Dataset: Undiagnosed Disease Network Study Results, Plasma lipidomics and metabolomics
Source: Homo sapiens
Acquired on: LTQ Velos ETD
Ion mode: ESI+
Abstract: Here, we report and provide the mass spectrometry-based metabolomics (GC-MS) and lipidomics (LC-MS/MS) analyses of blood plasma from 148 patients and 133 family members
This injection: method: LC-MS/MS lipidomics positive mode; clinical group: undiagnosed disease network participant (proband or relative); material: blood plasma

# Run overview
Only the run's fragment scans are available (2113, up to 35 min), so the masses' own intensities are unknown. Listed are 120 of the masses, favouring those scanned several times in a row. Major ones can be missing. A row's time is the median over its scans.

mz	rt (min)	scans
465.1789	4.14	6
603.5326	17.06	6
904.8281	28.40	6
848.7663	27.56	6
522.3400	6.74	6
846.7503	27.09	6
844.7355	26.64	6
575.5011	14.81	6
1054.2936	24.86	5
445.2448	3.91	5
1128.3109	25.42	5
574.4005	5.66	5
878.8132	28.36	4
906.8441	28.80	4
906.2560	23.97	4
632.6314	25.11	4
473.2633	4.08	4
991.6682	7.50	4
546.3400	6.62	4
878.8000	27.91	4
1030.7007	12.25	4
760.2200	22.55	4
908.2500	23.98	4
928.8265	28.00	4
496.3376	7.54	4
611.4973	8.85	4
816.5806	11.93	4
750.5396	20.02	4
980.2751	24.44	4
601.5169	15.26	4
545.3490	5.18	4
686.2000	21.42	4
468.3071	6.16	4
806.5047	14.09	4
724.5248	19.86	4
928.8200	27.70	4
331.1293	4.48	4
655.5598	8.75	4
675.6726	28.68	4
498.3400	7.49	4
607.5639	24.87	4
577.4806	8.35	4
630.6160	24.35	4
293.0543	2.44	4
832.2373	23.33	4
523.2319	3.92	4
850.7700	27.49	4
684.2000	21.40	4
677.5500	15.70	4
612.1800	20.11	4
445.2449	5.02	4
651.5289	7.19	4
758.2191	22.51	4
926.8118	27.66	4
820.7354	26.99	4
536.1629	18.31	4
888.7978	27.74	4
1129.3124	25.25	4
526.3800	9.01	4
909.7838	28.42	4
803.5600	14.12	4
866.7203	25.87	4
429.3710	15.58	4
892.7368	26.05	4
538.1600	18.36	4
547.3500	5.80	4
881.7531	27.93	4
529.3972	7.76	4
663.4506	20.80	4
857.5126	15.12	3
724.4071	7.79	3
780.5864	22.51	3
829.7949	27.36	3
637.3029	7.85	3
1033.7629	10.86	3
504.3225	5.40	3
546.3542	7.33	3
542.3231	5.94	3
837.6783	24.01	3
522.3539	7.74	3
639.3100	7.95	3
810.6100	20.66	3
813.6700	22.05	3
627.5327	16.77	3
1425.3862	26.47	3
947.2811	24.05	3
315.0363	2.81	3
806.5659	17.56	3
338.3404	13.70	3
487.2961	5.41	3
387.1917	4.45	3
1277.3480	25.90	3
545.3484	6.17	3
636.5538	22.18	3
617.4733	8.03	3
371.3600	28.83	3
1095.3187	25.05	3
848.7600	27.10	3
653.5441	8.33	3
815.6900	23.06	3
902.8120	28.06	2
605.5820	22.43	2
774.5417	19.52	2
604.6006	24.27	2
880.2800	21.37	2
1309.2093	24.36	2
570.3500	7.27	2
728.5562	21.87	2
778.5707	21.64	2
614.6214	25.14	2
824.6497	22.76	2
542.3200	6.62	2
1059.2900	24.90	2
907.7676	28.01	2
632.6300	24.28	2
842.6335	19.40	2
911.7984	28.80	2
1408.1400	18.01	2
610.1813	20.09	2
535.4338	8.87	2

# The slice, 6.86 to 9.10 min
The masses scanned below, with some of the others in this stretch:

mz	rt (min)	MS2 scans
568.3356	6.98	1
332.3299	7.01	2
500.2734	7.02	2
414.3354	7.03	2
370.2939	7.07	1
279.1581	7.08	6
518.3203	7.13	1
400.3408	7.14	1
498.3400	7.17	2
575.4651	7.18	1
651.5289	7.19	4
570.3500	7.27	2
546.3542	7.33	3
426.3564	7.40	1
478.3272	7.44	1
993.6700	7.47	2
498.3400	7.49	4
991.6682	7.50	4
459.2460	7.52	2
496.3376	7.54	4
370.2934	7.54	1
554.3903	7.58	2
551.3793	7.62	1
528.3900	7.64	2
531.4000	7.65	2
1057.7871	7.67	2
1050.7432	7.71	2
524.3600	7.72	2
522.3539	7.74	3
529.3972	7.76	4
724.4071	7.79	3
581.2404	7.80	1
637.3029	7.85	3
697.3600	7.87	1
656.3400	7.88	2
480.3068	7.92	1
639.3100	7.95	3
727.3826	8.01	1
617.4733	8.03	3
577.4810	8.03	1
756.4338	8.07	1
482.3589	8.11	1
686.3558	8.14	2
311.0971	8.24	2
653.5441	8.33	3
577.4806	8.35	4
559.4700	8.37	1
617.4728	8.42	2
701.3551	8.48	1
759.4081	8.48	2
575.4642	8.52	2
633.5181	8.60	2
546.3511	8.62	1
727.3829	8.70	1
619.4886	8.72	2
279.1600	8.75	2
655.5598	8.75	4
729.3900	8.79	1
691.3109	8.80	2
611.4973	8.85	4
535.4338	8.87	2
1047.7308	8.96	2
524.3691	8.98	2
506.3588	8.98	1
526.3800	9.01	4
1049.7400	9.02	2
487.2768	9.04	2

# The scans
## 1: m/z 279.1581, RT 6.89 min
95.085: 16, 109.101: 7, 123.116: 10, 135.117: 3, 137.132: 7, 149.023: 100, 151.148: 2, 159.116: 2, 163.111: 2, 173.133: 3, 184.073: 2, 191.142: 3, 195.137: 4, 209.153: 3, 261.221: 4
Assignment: Ion C16H23O4+, likely [M+H]+ of C16H22O4; structure open. Likely class: Benzene and substituted derivatives.
Peak formulas, by exact mass: 95.085 C7H11+ (loss of C9H12O4); 109.101 C8H13+ (loss of C8H10O4); 123.116 C9H15+ (loss of C7H8O4); 137.132 C10H17+ (loss of C6H6O4); 149.023 C8H5O3+ (loss of C8H18O); 195.137 C12H19O2+ (loss of C4H4O2)

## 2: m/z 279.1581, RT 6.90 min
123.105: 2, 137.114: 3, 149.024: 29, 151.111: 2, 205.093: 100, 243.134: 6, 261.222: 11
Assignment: Ion formula C16H23O4+; adduct and structure open. Much of the strong signal is not assigned to this ion.

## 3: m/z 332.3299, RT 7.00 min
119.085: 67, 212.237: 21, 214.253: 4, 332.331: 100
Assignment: Likely dodecyl-[(4-ethylphenyl)methyl]-dimethylazanium, CCCCCCCCCCCC[N+](C)(C)Cc1ccc(CC)cc1 or a close isomer (C23H42N, [M]+).
Peak formulas, by exact mass: 119.085 C9H11+; 212.237 C14H30N+ (loss of C9H12); 214.253 C14H32N+ (loss of C9H10); 332.331 C23H42N+ precursor

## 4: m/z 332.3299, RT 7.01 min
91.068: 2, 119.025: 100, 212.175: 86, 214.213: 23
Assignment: Best ion formula, uncertain: C23H42N+. Much of the strong signal is not assigned to this ion.

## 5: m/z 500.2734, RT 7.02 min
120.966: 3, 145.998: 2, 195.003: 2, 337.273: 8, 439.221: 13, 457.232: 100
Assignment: A weak lead: LPE 18:2, C23H44NO7P, [M+Na]+.
Peak formulas, by exact mass: 337.273 C21H37O3+ (loss of C2H7NNaO4P); 439.221 C21H37NaO6P+ (loss of C2H7NO); 457.232 C21H39NaO7P+ (loss of C2H5N)

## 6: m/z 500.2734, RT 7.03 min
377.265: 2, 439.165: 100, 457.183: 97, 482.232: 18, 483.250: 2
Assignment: Ion formula C23H44NNaO7P+; adduct and structure open. A better scan would help confirm this. Much of the strong signal is not assigned to this ion.

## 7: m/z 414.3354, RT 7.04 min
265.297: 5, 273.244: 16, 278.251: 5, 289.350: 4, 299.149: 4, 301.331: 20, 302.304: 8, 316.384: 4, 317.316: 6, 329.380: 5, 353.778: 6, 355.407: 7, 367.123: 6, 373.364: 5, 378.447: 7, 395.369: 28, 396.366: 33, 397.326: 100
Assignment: Best ion formula, uncertain: C27H44NO2+.

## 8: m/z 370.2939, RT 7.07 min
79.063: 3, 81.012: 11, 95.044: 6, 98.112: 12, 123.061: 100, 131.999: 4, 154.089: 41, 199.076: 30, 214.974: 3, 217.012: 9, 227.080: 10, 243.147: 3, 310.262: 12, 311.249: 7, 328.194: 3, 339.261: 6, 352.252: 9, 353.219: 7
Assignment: Best ion formula, uncertain: C21H40NO4+. A better scan would help confirm this. Much of the strong signal is not assigned to this ion.

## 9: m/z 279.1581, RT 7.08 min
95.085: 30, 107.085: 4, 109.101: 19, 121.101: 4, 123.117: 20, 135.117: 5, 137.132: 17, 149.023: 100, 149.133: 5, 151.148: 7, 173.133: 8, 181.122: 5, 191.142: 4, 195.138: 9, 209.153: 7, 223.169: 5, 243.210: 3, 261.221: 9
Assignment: Ion C16H23O4+, likely [M+H]+ of C16H22O4; structure open.
Peak formulas, by exact mass: 95.085 C7H11+ (loss of C9H12O4); 109.101 C8H13+ (loss of C8H10O4); 121.101 C9H13+ (loss of C7H10O4); 123.117 C9H15+ (loss of C7H8O4); 135.117 C10H15+ (loss of C6H8O4); 137.132 C10H17+ (loss of C6H6O4); 149.023 C8H5O3+ (loss of C8H18O); 149.133 C11H17+ (loss of C5H6O4); 151.148 C11H19+ (loss of C5H4O4); 173.133 C13H17+ (loss of C3H6O4); 181.122 C11H17O2+ (loss of C5H6O2); 195.138 C12H19O2+ (loss of C4H4O2); 209.153 C13H21O2+ (loss of C3H2O2); 223.169 C14H23O2+ (loss of C2O2)

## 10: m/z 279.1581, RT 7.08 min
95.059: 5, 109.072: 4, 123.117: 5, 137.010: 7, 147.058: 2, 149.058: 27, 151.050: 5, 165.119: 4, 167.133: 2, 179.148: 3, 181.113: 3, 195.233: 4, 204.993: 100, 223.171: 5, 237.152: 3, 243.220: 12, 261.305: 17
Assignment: Ion formula C16H23O4+; adduct and structure open. A better scan would help confirm this. Much of the strong signal is not assigned to this ion.

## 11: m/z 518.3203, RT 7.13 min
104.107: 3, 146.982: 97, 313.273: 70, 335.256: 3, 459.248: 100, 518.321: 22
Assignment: A weak lead: LPC 16:0, C24H50NO7P, [M+Na]+.
Peak formulas, by exact mass: 146.982 C2H5NaO4P+; 313.273 C19H37O3+; 459.248 C21H41NaO7P+ (loss of C3H9N); 518.321 C24H50NNaO7P+ precursor

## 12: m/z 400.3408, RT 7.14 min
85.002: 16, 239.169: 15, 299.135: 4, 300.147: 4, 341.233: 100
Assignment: Ion formula C23H46NO4+; adduct and structure open. A better scan would help confirm this. Much of the strong signal is not assigned to this ion.

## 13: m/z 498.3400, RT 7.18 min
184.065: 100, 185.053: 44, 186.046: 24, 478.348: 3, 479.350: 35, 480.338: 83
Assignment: Best ion formula, uncertain: C27H48NO7+. A better scan would help confirm this. Much of the strong signal is not assigned to this ion.

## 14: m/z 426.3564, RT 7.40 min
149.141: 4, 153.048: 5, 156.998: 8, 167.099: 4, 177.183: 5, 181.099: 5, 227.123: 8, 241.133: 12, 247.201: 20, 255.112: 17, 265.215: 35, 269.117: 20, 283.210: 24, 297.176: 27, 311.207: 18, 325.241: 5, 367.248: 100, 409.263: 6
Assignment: Best ion formula, uncertain: C25H48NO4+. A better scan would help confirm this. Much of the strong signal is not assigned to this ion.

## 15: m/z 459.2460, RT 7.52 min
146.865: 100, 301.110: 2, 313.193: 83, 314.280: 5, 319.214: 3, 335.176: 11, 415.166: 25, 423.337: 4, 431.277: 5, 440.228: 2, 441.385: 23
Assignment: Best ion formula, uncertain: C21H41NaO7P+. A better scan would help confirm this.

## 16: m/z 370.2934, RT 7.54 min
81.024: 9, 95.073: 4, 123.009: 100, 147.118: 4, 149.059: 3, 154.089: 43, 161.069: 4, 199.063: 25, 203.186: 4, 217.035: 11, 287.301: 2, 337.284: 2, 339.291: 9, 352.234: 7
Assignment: Best ion formula, uncertain: C21H40NO4+. A better scan would help confirm this.

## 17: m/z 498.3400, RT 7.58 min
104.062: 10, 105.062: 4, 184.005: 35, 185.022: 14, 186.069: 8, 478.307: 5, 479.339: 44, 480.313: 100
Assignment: Best ion formula, uncertain: C27H48NO7+. A better scan would help confirm this. Much of the strong signal is not assigned to this ion.

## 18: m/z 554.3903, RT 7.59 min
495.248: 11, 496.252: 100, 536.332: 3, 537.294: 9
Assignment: Best ion formula, uncertain: C26H57N3O7P+. A better scan would help confirm this. Much of the strong signal is not assigned to this ion.

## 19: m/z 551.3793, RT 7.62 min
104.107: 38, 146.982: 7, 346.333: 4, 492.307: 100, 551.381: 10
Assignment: Losses from the precursor: C3H9N to 492.307. By mass alone: 104.107 C5H14NO+. Possible markers: 104.107 (choline). No formula scored well. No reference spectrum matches.

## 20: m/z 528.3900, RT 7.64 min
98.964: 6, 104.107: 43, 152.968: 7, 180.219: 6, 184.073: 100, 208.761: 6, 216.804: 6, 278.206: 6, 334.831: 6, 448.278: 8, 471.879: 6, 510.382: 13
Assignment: Losses from the precursor: H2O to 510.382. By mass alone: 104.107 C5H14NO+. Possible markers: 104.107 (choline). No formula scored well. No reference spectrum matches.

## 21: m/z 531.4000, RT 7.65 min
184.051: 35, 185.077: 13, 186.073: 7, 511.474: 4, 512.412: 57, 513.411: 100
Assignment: Best ion formula, uncertain: C33H55O5+. A better scan would help confirm this. Much of the strong signal is not assigned to this ion.

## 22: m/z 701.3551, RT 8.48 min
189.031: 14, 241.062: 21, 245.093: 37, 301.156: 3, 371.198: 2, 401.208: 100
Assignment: Best ion formula, uncertain: C35H59O10P2+.
Peak formulas, by exact mass: 189.031 C7H10O4P+; 241.062 C11H14O4P+; 245.093 C11H18O4P+; 401.208 C20H34O6P+

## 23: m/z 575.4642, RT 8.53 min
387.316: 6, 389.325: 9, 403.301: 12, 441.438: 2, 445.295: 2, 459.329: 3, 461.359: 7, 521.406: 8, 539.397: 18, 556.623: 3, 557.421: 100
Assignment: Ion formula C36H63O5+; adduct and structure open. A better scan would help confirm this. Much of the strong signal is not assigned to this ion.

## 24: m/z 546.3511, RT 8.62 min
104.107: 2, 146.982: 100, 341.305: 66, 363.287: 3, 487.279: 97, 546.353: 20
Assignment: Probably LPC 18:0, C26H54NO7P, as [M+Na]+.
Peak formulas, by exact mass: 146.982 C2H5NaO4P+; 341.305 C21H41O3+; 487.279 C23H45NaO7P+ (loss of C3H9N); 546.353 C26H54NNaO7P+ precursor

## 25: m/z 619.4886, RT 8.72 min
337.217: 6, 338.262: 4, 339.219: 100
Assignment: Best ion formula, uncertain: C36H68NaO6+. A better scan would help confirm this.

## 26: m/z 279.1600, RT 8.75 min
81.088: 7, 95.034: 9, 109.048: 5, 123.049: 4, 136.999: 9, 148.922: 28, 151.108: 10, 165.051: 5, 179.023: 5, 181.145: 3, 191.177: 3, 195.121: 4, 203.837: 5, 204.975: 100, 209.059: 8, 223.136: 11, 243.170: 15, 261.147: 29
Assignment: By mass alone: 95.034 C3H3N4+. No formula scored well. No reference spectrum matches.

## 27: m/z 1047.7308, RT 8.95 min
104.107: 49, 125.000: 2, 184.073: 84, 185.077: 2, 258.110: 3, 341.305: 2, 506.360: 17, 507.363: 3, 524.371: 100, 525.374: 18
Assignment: Ion formula C52H109N2O14P2+; adduct and structure open. Likely class: Glycerophospholipids.
Peak formulas, by exact mass: 104.107 C5H14NO+; 184.073 C5H15NO4P+

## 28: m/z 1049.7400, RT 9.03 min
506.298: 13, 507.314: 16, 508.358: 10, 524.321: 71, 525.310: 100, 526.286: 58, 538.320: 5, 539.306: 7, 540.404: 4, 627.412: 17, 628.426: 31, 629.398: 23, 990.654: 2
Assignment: Best ion formula, uncertain: C52H109N2O14P2+. The selected precursor is its M+2 isotope peak.

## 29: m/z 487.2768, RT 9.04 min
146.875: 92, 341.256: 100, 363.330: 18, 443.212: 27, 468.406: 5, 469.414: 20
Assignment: Best ion formula, uncertain: C23H45NaO7P+. A better scan would help confirm this.

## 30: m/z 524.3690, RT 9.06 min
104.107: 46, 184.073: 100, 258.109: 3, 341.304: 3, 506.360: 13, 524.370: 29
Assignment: lysophosphatidylcholine; LPC 18:0; C26H54NO7P; [M+H]+.
Peak formulas, by exact mass: 104.107 C5H14NO+; 184.073 C5H15NO4P+; 506.360 C26H53NO6P+ (loss of H2O); 524.370 C26H55NO7P+ precursor

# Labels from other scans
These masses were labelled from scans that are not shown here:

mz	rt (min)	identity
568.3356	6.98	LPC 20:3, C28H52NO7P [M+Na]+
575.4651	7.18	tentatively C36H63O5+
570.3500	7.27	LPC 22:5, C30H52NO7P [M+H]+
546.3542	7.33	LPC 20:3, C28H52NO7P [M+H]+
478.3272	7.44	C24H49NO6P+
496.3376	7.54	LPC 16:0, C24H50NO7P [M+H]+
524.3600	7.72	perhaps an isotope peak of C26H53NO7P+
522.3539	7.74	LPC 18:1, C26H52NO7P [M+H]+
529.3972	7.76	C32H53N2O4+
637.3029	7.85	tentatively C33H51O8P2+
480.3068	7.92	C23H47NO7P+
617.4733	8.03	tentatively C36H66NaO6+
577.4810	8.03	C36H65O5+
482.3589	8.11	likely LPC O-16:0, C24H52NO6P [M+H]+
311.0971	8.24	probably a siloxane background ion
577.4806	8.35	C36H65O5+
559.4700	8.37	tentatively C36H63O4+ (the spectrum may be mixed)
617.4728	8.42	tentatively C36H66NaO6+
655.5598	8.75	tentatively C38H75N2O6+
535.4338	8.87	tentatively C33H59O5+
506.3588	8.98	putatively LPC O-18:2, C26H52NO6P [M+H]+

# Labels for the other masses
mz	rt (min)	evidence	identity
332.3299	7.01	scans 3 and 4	likely dodecyl-[(4-ethylphenyl)methyl]-dimethylazanium or an isomer, C23H42N [M]+, usually a lab contaminant
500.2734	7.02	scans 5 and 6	tentatively LPE 18:2, C23H44NO7P [M+Na]+
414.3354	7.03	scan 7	tentatively C27H44NO2+
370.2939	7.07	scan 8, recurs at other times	tentatively C21H40NO4+ (the spectrum may be mixed) (perhaps background, or a peak's tail)
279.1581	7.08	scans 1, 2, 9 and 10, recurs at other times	probably C16H22O4 [M+H]+ (perhaps background, or a peak's tail)
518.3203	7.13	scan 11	tentatively LPC 16:0, C24H50NO7P [M+Na]+
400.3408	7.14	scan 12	probably C23H46NO4+ (the spectrum may be mixed)
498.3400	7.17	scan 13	tentatively C27H48NO7+ (the spectrum may be mixed)
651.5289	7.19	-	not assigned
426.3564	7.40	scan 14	tentatively C25H48NO4+ (the spectrum may be mixed)
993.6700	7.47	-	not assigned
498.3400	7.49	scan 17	tentatively C27H48NO7+ (the spectrum may be mixed)
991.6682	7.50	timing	probably [2M+H]+ of the molecule that gives 496.3376 (LPC 16:0)
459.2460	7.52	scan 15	tentatively C21H41NaO7P+
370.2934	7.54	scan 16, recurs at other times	tentatively C21H40NO4+ (perhaps background, or a peak's tail)
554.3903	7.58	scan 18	tentatively C26H57N3O7P+ (the spectrum may be mixed)
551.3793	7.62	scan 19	not assigned
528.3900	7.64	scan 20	not assigned
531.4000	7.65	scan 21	tentatively C33H55O5+ (the spectrum may be mixed)
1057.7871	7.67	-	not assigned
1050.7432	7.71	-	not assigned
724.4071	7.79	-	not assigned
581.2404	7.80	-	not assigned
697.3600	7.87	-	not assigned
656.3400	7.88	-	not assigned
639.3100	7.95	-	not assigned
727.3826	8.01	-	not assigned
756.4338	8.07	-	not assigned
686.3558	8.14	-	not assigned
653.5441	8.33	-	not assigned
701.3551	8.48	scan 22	tentatively C35H59O10P2+
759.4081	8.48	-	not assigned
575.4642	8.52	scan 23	probably C36H63O5+ (the spectrum may be mixed)
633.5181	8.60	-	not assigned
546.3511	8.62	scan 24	likely LPC 18:0, C26H54NO7P [M+Na]+
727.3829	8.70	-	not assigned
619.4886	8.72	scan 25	tentatively C36H68NaO6+
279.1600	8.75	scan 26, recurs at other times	not assigned (perhaps background, or a peak's tail)
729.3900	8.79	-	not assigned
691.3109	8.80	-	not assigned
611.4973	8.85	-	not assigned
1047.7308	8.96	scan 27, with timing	probably [2M+H]+ of the molecule that gives 524.3691 (LPC 18:0)
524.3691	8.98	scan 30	LPC 18:0, C26H54NO7P [M+H]+
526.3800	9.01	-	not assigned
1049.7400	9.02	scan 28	perhaps an isotope peak of C52H109N2O14P2+
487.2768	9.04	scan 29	tentatively C23H45NaO7P+

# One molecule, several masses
- At 7.54 min, 2 masses probably come from one molecule, LPC 16:0 (C24H50NO7P): 496.3376 [M+H]+ and 991.6682 [2M+H]+.
- At 8.98 min, 2 masses probably come from one molecule, LPC 18:0 (C26H54NO7P): 524.3691 [M+H]+ and 1047.7308 [2M+H]+.